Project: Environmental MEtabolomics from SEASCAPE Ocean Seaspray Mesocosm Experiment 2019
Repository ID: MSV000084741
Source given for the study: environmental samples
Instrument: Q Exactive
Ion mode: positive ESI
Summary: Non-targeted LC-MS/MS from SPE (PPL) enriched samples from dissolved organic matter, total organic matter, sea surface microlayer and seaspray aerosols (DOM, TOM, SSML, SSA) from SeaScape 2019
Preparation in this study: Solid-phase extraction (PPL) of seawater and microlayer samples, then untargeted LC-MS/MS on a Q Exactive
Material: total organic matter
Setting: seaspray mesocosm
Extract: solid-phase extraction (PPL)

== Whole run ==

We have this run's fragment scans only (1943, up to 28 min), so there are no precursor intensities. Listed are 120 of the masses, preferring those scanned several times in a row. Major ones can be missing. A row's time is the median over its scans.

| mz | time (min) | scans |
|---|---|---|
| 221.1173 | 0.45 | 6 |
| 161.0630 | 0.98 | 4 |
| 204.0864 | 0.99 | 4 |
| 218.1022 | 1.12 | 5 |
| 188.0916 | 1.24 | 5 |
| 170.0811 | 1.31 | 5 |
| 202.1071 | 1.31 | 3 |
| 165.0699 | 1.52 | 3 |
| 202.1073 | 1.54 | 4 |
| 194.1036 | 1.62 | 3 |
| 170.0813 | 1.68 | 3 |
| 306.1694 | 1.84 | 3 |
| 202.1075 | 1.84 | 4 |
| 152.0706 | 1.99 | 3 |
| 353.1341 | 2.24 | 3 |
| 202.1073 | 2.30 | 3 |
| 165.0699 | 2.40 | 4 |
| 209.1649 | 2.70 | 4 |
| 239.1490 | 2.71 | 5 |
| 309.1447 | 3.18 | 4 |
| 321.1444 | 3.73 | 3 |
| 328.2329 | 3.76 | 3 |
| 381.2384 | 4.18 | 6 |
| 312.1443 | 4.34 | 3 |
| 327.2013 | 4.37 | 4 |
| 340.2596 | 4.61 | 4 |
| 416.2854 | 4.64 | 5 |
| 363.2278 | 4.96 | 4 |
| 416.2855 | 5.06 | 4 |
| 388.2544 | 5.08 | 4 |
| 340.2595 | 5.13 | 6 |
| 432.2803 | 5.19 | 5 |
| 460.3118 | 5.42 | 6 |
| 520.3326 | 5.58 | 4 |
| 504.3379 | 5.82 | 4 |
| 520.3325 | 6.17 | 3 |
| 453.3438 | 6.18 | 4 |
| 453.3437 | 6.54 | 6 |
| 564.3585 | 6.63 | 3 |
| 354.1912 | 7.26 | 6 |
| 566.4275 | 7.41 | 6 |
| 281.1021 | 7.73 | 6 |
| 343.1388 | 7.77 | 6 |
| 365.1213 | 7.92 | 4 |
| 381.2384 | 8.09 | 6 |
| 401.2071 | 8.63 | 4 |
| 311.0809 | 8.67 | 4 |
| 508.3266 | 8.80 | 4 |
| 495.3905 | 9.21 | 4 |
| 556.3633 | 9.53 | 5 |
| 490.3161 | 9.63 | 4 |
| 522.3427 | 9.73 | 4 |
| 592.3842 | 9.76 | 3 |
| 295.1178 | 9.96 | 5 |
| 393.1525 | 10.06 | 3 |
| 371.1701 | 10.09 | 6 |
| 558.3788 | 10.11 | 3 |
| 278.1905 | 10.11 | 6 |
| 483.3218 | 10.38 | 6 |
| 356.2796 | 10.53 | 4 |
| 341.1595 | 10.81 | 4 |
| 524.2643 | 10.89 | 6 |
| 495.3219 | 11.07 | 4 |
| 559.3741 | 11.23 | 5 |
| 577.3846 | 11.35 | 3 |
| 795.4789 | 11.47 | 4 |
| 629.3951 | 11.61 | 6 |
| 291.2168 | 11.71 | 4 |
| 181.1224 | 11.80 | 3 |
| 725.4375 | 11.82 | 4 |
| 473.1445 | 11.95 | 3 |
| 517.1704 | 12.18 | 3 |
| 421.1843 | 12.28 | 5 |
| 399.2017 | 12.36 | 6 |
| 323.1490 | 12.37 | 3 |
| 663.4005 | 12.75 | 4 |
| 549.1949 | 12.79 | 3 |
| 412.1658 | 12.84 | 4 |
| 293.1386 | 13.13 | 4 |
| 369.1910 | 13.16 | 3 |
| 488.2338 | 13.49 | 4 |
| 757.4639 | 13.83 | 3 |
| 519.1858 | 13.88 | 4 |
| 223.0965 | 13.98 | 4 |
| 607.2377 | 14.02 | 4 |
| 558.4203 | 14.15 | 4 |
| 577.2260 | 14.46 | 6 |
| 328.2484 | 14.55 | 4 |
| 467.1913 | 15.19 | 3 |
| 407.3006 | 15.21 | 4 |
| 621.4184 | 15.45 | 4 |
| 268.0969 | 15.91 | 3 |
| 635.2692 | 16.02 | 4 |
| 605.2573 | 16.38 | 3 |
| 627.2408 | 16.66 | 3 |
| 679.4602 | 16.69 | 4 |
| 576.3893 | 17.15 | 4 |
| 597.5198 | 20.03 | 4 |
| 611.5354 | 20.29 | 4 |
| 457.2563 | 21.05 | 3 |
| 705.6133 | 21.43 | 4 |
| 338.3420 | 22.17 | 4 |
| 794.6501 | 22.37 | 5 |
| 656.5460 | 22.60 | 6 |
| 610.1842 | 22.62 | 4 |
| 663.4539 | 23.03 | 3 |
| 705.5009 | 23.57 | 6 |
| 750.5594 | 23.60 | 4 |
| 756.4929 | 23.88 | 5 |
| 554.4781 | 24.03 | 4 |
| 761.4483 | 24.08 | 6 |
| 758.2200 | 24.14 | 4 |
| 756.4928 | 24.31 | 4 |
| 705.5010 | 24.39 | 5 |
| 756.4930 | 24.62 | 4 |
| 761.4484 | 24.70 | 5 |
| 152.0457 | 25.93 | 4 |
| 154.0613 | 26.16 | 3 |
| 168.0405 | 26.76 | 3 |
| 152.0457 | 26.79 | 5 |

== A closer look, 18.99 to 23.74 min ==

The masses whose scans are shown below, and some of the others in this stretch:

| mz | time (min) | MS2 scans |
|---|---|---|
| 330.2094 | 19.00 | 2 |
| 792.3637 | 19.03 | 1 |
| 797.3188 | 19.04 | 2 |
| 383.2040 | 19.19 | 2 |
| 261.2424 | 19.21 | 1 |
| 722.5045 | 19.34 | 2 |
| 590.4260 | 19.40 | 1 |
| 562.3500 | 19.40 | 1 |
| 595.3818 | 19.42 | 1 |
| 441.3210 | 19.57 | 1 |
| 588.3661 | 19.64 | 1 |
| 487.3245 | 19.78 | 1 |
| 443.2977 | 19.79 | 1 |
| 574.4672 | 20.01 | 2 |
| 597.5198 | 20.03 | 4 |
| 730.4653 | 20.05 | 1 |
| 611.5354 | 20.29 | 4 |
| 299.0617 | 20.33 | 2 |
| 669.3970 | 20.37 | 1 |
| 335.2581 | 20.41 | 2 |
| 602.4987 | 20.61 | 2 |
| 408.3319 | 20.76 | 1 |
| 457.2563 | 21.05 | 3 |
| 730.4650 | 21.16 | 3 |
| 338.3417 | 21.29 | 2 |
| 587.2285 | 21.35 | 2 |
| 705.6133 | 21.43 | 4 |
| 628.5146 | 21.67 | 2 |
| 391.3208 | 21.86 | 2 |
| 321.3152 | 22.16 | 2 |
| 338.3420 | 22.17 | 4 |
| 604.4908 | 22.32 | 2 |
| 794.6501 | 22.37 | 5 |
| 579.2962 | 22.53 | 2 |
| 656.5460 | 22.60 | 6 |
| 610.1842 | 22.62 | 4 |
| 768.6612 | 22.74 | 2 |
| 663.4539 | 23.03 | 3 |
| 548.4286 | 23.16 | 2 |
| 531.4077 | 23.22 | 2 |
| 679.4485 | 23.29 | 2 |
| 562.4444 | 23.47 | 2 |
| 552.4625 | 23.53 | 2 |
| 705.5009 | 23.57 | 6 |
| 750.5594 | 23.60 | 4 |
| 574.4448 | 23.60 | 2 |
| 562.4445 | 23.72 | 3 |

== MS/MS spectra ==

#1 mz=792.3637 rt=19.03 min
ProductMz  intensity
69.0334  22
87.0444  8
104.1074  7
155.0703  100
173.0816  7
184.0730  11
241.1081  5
C36H58NO18+; most likely C36H54O18 as [M+NH4]+. No structure assigned. Class: Carboxylic acids and derivatives.
Peaks:
  173.0816 C8H13O4+
  155.0703 C8H11O3+
  87.0444 C4H7O2+
  69.0334 C4H5O+
Structure candidates for C36H54O18 [M+NH4]+, most likely first:
  CC1CC(=O)OC(C)CC(=O)OC(C)CC(=O)OC(C)CC(=O)OC(C)CC(=O)OC(C)CC(=O)OC(C)CC(=O)OC(C)CC(=O)OC(C)CC(=O)O1 (in silico) 0.14
  other 0.86

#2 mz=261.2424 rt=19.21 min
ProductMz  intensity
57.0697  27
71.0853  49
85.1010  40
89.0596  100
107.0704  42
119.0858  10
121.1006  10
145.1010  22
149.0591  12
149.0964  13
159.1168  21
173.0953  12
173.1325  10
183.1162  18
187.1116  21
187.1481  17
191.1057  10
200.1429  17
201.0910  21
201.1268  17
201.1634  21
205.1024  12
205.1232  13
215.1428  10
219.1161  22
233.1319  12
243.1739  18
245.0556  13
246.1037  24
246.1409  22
Tentative composition C15H33O3+. This spectrum alone may not be enough to confirm it.

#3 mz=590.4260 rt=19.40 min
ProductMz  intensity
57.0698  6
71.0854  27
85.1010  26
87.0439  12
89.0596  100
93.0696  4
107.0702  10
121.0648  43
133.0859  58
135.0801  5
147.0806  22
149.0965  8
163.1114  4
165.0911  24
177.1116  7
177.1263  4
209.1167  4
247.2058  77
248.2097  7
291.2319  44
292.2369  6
Tentatively CCCCCCCCCc1ccc(OCCOCCOCCOCCOCCOCCOCCOCCO)cc1 or a related isomer (C31H56O9, [M+NH4]+). Class: Phenol ethers.
Peaks:
  291.2319 C19H31O2+
  247.2058 C17H27O+
  165.0911 C10H13O2+
  149.0965 C10H13O+
  147.0806 C10H11O+
  135.0801 C9H11O+
  121.0648 C8H9O+
  107.0702 C4H11O3+
  93.0696 C7H9+
  87.0439 C4H7O2+
  85.1010 C6H13+
  71.0854 C5H11+
  57.0698 C4H9+
Structure candidates for C31H56O9 [M+NH4]+, most likely first:
  CCCCCCCCCc1ccc(OCCOCCOCCOCCOCCOCCOCCOCCO)cc1 0.30
  CCCCCCC(C)(C)c1ccc(OCCOCCOCCOCCOCCOCCOCCOCCO)cc1 0.20
  other 0.50

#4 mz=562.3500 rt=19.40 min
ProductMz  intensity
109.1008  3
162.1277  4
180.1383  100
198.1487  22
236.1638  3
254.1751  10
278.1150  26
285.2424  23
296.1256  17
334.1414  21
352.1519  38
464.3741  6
Candidate ion formulas, none certain: C28H53NO8P+, score 0.48.

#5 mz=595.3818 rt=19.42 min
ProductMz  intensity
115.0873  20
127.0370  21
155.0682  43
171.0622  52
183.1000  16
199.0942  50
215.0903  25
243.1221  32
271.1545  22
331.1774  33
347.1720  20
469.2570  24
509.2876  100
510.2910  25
Elutes with scan 3, and together they fit one molecule, C31H56O9, as [M+NH4]+ there and [M+Na]+ here. That would make the ion C31H56NaO9+.

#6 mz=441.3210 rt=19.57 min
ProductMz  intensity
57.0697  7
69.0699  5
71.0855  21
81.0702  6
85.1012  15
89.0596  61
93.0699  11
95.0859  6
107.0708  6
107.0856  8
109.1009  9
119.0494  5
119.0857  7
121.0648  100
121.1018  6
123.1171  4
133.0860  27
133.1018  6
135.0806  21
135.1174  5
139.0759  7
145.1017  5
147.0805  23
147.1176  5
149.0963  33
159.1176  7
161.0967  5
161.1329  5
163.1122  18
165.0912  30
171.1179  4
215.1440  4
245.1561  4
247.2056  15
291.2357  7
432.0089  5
Tentatively CCCCCCCCCc1ccc(OCCOCCOCCOCCOCCO)cc1 or a related isomer (C25H44O6, [M+H]+).
Peaks:
  247.2056 C17H27O+
  215.1440 C15H19O+
  165.0912 C10H13O2+
  163.1122 C11H15O+
  161.1329 C12H17+
  161.0967 C11H13O+
  159.1176 C12H15+
  149.0963 C10H13O+
  147.1176 C11H15+
  147.0805 C10H11O+
  145.1017 C11H13+
  139.0759 C8H11O2+
  135.1174 C10H15+
  135.0806 C9H11O+
  133.1018 C10H13+
  123.1171 C9H15+
  121.1018 C9H13+
  121.0648 C8H9O+
  119.0857 C9H11+
  119.0494 C8H7O+
  109.1009 C8H13+
  107.0856 C8H11+
  107.0708 C4H11O3+
  95.0859 C7H11+
  93.0699 C7H9+
  85.1012 C6H13+
  81.0702 C6H9+
  71.0855 C5H11+
  69.0699 C5H9+
  57.0697 C4H9+
Structure candidates for C25H44O6 [M+H]+, most likely first:
  CCCCCCCCCc1ccc(OCCOCCOCCOCCOCCO)cc1 0.27
  CCCCCCC(C)(C)c1ccc(OCCOCCOCCOCCOCCO)cc1 0.14
  other 0.59

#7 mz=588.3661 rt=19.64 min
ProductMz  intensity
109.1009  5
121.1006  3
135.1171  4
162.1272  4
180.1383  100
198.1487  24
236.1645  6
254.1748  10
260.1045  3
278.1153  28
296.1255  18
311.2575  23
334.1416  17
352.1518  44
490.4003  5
Candidate ion formulas, none certain: C30H55NO8P+, score 0.65. The first would be C30H54NO8P as [M+H]+. Under C30H55NO8P+: fragment formulas: 352.1518 C14H27NO7P+, 334.1416 C14H25NO6P+, 311.2575 C19H35O3+, 296.1255 C11H23NO6P+, 278.1153 C11H21NO5P+, 254.1748 C14H24NO3+, 236.1645 C14H22NO2+, 198.1487 C11H20NO2+, 180.1383 C11H18NO+, 162.1272 C11H16N+, 109.1009 C8H13+.

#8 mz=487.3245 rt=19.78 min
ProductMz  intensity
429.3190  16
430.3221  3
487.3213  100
[M+Na]+ of C24H48O8; probably 3,6,9,12,15,18-Hexaoxatriacontanoic acid, CCCCCCCCCCCCOCCOCCOCCOCCOCCOCC(=O)O or a near isomer. Class: Carboxylic acids and derivatives.
Peaks:
  487.3213 C24H48NaO8+ precursor
  429.3190 C22H46NaO6+

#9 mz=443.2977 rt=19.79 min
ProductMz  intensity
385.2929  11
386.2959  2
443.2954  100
Tentative composition C22H44NaO7+. Class: Carboxylic acids and derivatives.
Peaks:
  443.2954 C22H44NaO7+ precursor
  385.2929 C20H42NaO5+
Structure candidates for C22H44O7 [M+Na]+, most likely first:
  3,6,9,12,15-Pentaoxaheptacosanoicacid, CCCCCCCCCCCCOCCOCCOCCOCCOCC(=O)O 0.22
  other 0.78

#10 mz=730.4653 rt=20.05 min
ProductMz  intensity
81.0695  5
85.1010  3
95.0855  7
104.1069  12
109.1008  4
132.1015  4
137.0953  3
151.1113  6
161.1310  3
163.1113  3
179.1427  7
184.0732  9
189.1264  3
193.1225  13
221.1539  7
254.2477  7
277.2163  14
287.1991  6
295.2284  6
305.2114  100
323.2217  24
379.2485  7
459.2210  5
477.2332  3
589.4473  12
Losses from the precursor: C2H8NO4P to 589.4473. By mass alone: 151.1113 C10H15O+, 104.1069 C5H14NO+, 95.0855 C7H11+.

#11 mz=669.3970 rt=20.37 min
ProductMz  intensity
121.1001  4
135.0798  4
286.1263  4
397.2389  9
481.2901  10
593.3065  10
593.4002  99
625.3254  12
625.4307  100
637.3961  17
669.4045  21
Composition C37H58NaO9+; not identified further. This scan alone may not settle the call. Some main peaks are unassigned, so the spectrum may be mixed.

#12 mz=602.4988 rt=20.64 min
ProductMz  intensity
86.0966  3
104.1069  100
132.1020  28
Tentative composition C34H68NO7+.
Peaks:
  132.1020 C6H14NO2+
  104.1069 C5H14NO+

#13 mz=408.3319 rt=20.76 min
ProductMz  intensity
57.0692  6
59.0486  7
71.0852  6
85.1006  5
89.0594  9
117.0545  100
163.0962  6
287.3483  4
Tentatively methyl 2-[2-[2-(2-dodecoxyethoxy)ethoxy]ethoxy]acetate, CCCCCCCCCCCCOCCOCCOCCOCC(=O)OC or a related isomer (C21H42O6, [M+NH4]+). Class: Carboxylic acids and derivatives.
Peaks:
  163.0962 C7H15O4+
  117.0545 C5H9O3+
  85.1006 C6H13+
  71.0852 C5H11+
  59.0486 C3H7O+
  57.0692 C4H9+
Structure candidates for C21H42O6 [M+NH4]+, most likely first:
  methyl 2-[2-[2-(2-dodecoxyethoxy)ethoxy]ethoxy]acetate, CCCCCCCCCCCCOCCOCCOCCOCC(=O)OC 0.40
  other 0.60

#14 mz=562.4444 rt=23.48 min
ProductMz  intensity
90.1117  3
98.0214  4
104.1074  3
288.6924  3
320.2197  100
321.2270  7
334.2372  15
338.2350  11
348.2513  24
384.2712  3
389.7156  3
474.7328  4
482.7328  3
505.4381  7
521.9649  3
C32H61NNaO5+; most likely C32H61NO5 as [M+Na]+. No structure assigned. Class: Carboxylic acids and derivatives.
Peaks:
  348.2513 C19H35NNaO3+
  320.2197 C17H31NNaO3+

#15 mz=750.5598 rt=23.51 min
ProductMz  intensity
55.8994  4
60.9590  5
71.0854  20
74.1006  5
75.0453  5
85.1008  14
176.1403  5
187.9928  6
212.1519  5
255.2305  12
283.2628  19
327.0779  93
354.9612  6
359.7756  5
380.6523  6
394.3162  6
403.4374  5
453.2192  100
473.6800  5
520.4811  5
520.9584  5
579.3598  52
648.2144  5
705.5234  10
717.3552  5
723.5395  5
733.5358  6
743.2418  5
By mass alone: 85.1008 C6H13+, 71.0854 C5H11+.

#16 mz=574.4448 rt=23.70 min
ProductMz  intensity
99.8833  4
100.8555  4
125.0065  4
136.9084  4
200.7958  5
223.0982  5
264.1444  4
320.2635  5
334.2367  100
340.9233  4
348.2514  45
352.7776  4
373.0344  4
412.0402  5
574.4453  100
C33H61NNaO5+; most likely C33H61NO5 as [M+Na]+. No structure assigned. Class: Carboxylic acids and derivatives. This scan alone may not settle the call.
Peaks:
  574.4453 C33H61NNaO5+ precursor
  348.2514 C19H35NNaO3+
  334.2367 C20H32NO3+
Structure candidates for C33H61NO5 [M+Na]+, most likely first:
  CC(C)CCCCCCCC=CCCC(=O)OC(CCCCCCCCCCC(C)C)CC(=O)NCC(=O)O 0.21
  2-[8-[(Z)-pentadec-9-enoyl]oxyhexadecanoylamino]acetic acid, CCCCCC=CCCCCCCCC(=O)OC(CCCCCCCC)CCCCCCC(=O)NCC(=O)O 0.12
  other 0.67

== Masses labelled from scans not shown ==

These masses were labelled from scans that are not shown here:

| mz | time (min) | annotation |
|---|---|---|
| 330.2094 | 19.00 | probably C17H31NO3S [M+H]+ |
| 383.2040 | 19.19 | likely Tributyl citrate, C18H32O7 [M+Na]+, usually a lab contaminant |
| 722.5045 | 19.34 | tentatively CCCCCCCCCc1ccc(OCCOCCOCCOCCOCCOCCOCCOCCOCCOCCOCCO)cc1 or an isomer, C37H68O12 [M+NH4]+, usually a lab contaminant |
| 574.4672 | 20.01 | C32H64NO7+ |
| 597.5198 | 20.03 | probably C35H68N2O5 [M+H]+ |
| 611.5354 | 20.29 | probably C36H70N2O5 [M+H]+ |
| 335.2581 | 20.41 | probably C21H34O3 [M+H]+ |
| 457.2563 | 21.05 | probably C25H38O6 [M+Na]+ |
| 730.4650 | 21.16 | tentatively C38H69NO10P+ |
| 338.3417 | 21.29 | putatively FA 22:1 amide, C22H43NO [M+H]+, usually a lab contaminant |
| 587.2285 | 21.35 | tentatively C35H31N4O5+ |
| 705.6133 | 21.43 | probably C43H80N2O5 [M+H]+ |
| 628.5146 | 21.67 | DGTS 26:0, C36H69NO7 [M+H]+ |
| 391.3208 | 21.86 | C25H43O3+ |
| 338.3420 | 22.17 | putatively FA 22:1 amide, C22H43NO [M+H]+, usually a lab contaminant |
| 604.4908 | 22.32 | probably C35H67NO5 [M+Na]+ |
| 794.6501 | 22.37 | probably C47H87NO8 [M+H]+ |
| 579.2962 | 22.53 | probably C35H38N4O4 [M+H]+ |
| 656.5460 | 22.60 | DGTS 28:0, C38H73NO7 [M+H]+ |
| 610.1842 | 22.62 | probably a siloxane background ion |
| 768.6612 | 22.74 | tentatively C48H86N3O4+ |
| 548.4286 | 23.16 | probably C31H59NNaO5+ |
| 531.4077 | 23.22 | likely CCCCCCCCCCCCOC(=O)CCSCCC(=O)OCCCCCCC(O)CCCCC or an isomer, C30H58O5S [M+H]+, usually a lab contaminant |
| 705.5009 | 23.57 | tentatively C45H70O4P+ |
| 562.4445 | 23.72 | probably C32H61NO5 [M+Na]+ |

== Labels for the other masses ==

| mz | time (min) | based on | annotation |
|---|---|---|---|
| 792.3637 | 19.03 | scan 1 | probably C36H54O18 [M+NH4]+ |
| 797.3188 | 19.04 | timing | probably [M+Na]+ of the molecule that gives 792.3637 (C36H54O18) |
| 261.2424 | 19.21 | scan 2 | tentatively C15H33O3+ |
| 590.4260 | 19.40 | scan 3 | tentatively CCCCCCCCCc1ccc(OCCOCCOCCOCCOCCOCCOCCOCCO)cc1 or an isomer, C31H56O9 [M+NH4]+, usually a lab contaminant |
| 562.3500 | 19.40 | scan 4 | no label |
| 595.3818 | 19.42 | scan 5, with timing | probably [M+Na]+ of the molecule that gives 590.4260 (tentatively CCCCCCCCCc1ccc(OCCOCCOCCOCCOCCOCCOCCOCCO)cc1 or an isomer), usually a lab contaminant |
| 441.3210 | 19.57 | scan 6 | tentatively CCCCCCCCCc1ccc(OCCOCCOCCOCCOCCO)cc1 or an isomer, C25H44O6 [M+H]+, usually a lab contaminant |
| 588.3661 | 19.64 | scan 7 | no label |
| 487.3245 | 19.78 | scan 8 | likely 3,6,9,12,15,18-Hexaoxatriacontanoic acid or an isomer, C24H48O8 [M+Na]+, usually a lab contaminant |
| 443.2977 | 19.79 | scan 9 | tentatively C22H44NaO7+ |
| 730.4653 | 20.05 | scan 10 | no label |
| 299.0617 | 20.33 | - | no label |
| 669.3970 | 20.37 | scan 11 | probably C37H58NaO9+ (the spectrum may be mixed) |
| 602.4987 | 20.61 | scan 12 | tentatively C34H68NO7+ |
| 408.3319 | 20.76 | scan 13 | tentatively methyl 2-[2-[2-(2-dodecoxyethoxy)ethoxy]ethoxy]acetate or an isomer, C21H42O6 [M+NH4]+, usually a lab contaminant |
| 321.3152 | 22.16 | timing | probably [M+H-NH3]+ of the molecule that gives 338.3420 (putatively FA 22:1 amide), usually a lab contaminant |
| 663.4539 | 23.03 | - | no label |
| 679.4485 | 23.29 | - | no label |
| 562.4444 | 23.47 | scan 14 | probably C32H61NO5 [M+Na]+ |
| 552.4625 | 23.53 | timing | probably [M+H]+ of the molecule that gives 574.4448 (C33H61NO5) |
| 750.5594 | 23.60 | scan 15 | no label |
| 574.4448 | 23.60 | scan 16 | probably C33H61NO5 [M+Na]+ |

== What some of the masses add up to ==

- At 19.03 min, 2 masses probably come from one molecule, C36H54O18: 792.3637 [M+NH4]+ and 797.3188 [M+Na]+.
- At 19.40 min, 2 masses probably come from one molecule, tentatively CCCCCCCCCc1ccc(OCCOCCOCCOCCOCCOCCOCCOCCO)cc1 or an isomer (C31H56O9), usually a lab contaminant: 590.4260 [M+NH4]+ and 595.3818 [M+Na]+.
- At 22.17 min, 2 masses probably come from one molecule, putatively FA 22:1 amide (C22H43NO), usually a lab contaminant: 338.3420 [M+H]+ and 321.3152 [M+H-NH3]+.
- At 23.60 min, 2 masses probably come from one molecule, C33H61NO5: 574.4448 [M+Na]+ and 552.4625 [M+H]+.